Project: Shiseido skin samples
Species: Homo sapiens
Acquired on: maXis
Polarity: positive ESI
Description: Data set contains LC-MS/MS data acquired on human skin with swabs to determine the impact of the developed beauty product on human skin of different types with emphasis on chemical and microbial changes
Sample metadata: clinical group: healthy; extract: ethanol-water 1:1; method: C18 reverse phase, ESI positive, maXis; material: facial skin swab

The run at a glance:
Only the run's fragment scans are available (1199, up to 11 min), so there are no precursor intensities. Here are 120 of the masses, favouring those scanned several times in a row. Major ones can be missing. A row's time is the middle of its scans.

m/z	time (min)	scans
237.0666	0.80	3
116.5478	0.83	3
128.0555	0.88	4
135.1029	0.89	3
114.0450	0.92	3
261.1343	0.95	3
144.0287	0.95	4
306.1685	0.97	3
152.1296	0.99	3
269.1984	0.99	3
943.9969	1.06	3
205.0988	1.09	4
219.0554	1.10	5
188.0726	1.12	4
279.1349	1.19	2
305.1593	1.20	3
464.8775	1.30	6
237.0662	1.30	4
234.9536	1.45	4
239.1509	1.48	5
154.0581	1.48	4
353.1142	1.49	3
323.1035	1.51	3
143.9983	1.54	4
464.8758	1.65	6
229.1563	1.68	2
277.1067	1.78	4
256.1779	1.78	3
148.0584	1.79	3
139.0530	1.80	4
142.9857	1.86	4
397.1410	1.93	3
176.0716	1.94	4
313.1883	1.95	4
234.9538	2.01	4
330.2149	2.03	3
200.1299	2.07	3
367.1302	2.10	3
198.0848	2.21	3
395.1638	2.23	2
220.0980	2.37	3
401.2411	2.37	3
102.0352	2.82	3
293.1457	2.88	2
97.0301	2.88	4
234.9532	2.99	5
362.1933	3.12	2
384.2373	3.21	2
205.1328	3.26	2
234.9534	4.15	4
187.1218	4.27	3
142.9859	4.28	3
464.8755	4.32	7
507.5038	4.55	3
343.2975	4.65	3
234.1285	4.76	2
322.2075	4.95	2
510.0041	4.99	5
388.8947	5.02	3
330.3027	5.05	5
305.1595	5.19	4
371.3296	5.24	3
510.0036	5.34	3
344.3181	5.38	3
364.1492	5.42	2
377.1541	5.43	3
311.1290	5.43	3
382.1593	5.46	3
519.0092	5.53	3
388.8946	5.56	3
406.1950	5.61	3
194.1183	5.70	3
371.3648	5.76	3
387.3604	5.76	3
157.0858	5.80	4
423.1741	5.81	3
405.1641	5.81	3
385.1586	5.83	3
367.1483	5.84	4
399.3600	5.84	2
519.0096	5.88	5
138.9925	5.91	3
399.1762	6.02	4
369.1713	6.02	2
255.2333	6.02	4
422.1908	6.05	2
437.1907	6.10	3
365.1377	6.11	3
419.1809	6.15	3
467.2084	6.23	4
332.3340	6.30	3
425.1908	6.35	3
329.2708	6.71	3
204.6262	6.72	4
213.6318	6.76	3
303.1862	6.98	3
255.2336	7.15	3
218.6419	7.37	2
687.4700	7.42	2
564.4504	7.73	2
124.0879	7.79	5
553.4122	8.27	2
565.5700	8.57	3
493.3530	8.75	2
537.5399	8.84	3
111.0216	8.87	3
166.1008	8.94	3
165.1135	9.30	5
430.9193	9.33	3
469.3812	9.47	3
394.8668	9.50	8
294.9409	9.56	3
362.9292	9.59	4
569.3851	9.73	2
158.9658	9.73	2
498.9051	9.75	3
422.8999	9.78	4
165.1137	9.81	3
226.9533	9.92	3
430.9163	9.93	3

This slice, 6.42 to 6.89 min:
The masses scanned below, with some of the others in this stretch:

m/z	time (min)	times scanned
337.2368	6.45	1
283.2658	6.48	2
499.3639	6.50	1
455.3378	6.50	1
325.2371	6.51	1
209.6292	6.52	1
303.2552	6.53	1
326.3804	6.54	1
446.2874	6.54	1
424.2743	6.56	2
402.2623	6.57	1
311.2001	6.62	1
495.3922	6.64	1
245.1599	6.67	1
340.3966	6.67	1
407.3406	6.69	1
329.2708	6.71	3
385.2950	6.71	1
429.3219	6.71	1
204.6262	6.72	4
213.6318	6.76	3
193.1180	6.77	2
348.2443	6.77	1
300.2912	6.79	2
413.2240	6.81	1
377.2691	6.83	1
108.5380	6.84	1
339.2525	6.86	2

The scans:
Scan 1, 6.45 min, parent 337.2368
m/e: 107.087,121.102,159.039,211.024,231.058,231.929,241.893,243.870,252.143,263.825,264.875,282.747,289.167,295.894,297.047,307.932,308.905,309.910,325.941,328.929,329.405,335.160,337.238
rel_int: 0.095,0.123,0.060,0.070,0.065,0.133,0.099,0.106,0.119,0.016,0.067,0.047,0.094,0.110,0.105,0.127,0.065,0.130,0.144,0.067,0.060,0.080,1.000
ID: Ion formula probably C20H33O4+. This scan alone may not settle the call.

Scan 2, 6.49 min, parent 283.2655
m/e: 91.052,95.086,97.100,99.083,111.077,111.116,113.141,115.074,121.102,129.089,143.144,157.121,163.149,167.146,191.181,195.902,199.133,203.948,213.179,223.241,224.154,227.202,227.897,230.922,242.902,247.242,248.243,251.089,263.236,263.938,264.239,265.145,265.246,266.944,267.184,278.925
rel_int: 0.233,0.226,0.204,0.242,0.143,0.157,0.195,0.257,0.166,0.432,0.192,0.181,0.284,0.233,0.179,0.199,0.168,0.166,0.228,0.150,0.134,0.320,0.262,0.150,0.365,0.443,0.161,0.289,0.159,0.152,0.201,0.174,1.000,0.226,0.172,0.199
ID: The ion is C18H35O2+. This scan alone may not settle the call. Some main peaks are unassigned, so the spectrum may be mixed.

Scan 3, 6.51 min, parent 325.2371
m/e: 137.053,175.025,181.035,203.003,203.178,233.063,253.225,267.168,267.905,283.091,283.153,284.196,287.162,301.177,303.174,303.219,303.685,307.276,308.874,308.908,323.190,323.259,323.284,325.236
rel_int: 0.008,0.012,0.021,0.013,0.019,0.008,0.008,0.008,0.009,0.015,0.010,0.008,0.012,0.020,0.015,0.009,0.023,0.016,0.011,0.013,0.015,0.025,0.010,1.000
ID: The ion is C17H34NaO4+. This ion alone may not settle the call.

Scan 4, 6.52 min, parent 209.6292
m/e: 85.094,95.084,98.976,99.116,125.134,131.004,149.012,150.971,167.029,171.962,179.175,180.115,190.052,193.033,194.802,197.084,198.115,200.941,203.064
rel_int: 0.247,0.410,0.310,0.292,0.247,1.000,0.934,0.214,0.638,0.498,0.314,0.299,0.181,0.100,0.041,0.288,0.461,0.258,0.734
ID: Unknown.

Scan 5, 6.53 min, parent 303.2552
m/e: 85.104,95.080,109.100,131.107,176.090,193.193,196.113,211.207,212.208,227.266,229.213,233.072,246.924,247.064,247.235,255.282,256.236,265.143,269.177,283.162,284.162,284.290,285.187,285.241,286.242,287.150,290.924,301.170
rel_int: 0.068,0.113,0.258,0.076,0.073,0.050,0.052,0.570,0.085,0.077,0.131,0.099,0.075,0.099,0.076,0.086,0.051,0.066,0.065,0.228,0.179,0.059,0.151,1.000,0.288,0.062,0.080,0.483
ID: Tentatively the lipid MG 14:0 (C17H34O4, [M+H]+).
Peaks: 285.241 C17H33O3+ (loss of H2O); 211.207 C14H27O+ (loss of C3H8O3); 193.193 C14H25+; 131.107 C7H15O2+ (loss of C10H20O2); 109.100 C8H13+

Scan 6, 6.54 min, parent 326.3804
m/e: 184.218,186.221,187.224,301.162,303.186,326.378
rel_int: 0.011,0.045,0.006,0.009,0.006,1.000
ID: Likely Didecyl-dimethylammonium, CCCCCCCCCC[N+](C)(C)CCCCCCCCCC or a close isomer (C22H48N, [M]+). Class: Organonitrogen compounds.
Peaks: 326.378 precursor; 186.221 C12H28N+ (loss of C10H20)

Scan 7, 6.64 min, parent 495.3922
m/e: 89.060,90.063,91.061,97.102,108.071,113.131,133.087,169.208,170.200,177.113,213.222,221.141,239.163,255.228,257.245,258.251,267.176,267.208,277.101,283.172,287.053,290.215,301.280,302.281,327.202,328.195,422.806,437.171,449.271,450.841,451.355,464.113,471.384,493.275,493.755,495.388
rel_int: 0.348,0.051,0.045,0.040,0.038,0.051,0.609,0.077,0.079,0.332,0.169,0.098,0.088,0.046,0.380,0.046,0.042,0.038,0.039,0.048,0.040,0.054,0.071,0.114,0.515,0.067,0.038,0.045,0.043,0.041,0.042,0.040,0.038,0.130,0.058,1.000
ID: Likely formula C26H54O8 ([M+H]+, ion C26H55O8+). Class: Organooxygen compounds.
Peaks: 495.388 precursor; 327.202 C14H31O8+ (loss of C12H24); 267.208 C20H27+; 257.245 C16H33O2+; 239.163 C14H23O3+; 221.141 C10H21O5+; 213.222 C14H29O+; 177.113 C8H17O4+; 133.087 C6H13O3+; 113.131 C8H17+; 97.102 C7H13+; 89.060 C4H9O2+
Chance of each structure for C26H54O8 [M+H]+: 0.38 Dodecylheptaglycol, CCCCCCCCCCCCOCCOCCOCCOCCOCCOCCOCCO; 0.04 CCCCCCCC(CCCC)OCCOCCOCCOCCOCCOCCOCCO; 0.04 CCCCCCOCCOCCOCCOCCOCCOCCOCCOCCCCCC; 0.03 CCCCCCCCCCCCC(O)COCCOCCOCCOCCOCCOCCO; 0.03 CCCCCCCOCCOCCOCCOCCOCCOCCOCCOCCCCC; 0.48 none of these

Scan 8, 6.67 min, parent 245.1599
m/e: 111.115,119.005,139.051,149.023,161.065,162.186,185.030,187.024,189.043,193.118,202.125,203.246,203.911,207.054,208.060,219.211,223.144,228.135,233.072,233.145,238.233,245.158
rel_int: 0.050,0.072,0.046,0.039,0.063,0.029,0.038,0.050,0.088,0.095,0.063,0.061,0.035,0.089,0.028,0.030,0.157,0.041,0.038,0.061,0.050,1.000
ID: Precursor loses NH3 to 228.135. Fragments with one fitting formula: 111.115 C8H15+.

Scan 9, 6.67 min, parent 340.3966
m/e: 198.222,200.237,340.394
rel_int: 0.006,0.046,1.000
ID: Ion formula probably C23H50N+. This scan alone may not settle the call.
Peaks: 340.394 precursor; 200.237 C13H30N+ (loss of C10H20); 198.222 C13H28N+ (loss of C10H22)

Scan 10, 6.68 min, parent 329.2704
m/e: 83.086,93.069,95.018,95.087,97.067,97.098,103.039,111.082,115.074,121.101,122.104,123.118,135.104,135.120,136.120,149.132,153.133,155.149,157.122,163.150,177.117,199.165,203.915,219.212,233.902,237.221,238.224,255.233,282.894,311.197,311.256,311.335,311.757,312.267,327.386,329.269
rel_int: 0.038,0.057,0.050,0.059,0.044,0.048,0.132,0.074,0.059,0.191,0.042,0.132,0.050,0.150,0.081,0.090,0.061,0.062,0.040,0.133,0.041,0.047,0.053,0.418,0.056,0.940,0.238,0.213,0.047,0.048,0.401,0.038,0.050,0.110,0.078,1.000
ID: Likely the lipid MG 16:1 (C19H36O4, [M+H]+).
Peaks: 329.269 precursor; 311.256 C19H35O3+ (loss of H2O); 255.233 C16H31O2+ (loss of C3H6O2); 237.221 C16H29O+ (loss of C3H8O3); 219.212 C16H27+; 163.150 C12H19+; 157.122 C9H17O2+ (loss of C10H20O2); 149.132 C11H17+; 123.118 C9H15+; 121.101 C9H13+; 115.074 C6H11O2+; 111.082 C7H11O+; 103.039 C4H7O3+; 95.087 C7H11+; 93.069 C7H9+; 83.086 C6H11+

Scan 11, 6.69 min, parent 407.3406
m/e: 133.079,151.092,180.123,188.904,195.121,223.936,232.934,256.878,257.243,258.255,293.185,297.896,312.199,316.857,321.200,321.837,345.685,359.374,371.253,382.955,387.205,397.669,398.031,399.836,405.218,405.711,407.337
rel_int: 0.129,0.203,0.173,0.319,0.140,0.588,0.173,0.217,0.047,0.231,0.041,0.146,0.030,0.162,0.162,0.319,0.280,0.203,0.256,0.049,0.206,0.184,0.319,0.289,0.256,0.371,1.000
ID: Ion formula probably C22H47O6+. This scan alone may not settle the call. Some main peaks are unassigned, so the spectrum may be mixed.

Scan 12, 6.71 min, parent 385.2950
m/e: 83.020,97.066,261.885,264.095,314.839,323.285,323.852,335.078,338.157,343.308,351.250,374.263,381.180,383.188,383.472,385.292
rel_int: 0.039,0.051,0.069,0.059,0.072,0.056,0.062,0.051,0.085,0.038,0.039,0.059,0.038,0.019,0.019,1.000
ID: Ion formula probably C20H42NaO5+. This ion alone may not settle the call.

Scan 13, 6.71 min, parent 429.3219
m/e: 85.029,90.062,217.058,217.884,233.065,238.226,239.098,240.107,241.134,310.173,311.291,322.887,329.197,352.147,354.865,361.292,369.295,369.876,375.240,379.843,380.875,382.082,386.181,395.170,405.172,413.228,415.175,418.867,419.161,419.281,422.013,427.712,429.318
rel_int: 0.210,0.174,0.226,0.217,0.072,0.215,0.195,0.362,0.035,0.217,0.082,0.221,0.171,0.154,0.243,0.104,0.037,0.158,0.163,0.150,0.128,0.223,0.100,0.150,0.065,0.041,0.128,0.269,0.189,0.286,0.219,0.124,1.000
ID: Ion formula probably C22H46NaO6+. This ion alone may not settle the call. Some main peaks are unassigned, so the spectrum may be mixed.

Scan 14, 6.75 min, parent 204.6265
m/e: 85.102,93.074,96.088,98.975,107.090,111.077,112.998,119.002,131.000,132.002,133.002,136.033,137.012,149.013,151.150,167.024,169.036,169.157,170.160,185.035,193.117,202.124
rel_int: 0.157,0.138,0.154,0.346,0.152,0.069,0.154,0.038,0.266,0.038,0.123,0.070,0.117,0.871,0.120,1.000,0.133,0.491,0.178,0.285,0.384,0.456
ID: Unknown.

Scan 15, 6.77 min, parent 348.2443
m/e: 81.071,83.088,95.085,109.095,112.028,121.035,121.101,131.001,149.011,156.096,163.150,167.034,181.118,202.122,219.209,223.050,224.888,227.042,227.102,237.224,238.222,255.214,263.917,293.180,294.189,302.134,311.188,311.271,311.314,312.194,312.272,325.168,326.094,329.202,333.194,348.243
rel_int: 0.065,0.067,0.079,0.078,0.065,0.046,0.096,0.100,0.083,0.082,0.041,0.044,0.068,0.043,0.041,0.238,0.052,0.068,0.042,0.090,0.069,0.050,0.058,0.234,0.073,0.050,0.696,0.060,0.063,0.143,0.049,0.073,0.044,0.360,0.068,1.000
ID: Fragments with one fitting formula: 163.150 C12H19+, 81.071 C6H9+.

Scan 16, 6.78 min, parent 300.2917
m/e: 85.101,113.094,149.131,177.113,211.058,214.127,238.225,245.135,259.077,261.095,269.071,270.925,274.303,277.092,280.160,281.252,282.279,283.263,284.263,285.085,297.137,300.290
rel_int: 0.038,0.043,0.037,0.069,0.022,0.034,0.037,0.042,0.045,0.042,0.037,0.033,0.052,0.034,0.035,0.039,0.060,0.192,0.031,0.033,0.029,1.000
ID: Likely formula C18H37NO2 ([M+H]+, ion C18H38NO2+).

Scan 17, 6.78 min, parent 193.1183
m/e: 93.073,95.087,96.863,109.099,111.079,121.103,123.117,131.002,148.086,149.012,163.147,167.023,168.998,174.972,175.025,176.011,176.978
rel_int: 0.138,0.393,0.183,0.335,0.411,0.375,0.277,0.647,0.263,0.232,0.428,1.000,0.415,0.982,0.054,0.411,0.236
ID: Unknown.

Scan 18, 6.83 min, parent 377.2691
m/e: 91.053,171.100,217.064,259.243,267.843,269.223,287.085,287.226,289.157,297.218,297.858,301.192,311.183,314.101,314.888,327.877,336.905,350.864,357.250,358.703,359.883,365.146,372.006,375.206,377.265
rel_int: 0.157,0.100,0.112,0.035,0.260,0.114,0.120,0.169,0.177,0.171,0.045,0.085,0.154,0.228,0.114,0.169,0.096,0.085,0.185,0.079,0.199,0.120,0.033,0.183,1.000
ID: The ion is C21H38NaO4+. This ion alone may not settle the call. Some main peaks are unassigned, so the spectrum may be mixed.

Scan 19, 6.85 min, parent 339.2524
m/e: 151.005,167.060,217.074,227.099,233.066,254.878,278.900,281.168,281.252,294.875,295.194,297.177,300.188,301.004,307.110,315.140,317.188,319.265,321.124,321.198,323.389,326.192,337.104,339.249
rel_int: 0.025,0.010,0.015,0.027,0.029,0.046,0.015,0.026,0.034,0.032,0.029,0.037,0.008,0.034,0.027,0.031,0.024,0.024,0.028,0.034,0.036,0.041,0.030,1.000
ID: Ion formula probably C18H36NaO4+. This ion alone may not settle the call.

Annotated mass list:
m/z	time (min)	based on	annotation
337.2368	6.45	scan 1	tentatively C20H33O4+
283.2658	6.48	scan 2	probably C18H35O2+ (the spectrum may be mixed)
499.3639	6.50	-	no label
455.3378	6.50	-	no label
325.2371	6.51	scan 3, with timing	probably [M+Na]+ of the molecule that gives 303.2552 (tentatively MG 14:0)
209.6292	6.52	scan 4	no label
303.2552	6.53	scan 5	tentatively MG 14:0, C17H34O4 [M+H]+
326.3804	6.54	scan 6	likely Didecyl-dimethylammonium or an isomer, C22H48N [M]+, usually a lab contaminant
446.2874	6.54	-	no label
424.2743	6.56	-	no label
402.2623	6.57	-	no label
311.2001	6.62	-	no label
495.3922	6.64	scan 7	probably C26H54O8 [M+H]+
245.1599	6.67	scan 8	no label
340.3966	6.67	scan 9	tentatively C23H50N+
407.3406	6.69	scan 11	tentatively C22H47O6+ (the spectrum may be mixed)
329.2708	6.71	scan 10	likely MG 16:1, C19H36O4 [M+H]+
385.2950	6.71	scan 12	tentatively C20H42NaO5+
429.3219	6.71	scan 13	tentatively C22H46NaO6+ (the spectrum may be mixed)
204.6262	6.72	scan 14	no label
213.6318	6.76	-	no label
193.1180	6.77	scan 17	no label
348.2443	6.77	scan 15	no label
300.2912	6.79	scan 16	probably C18H37NO2 [M+H]+
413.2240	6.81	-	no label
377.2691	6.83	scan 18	probably C21H38NaO4+ (the spectrum may be mixed)
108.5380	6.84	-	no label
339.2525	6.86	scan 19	tentatively C18H36NaO4+

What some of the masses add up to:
- At 6.53 min, 2 masses probably come from one molecule, tentatively MG 14:0 (C17H34O4): 303.2552 [M+H]+ and 325.2371 [M+Na]+.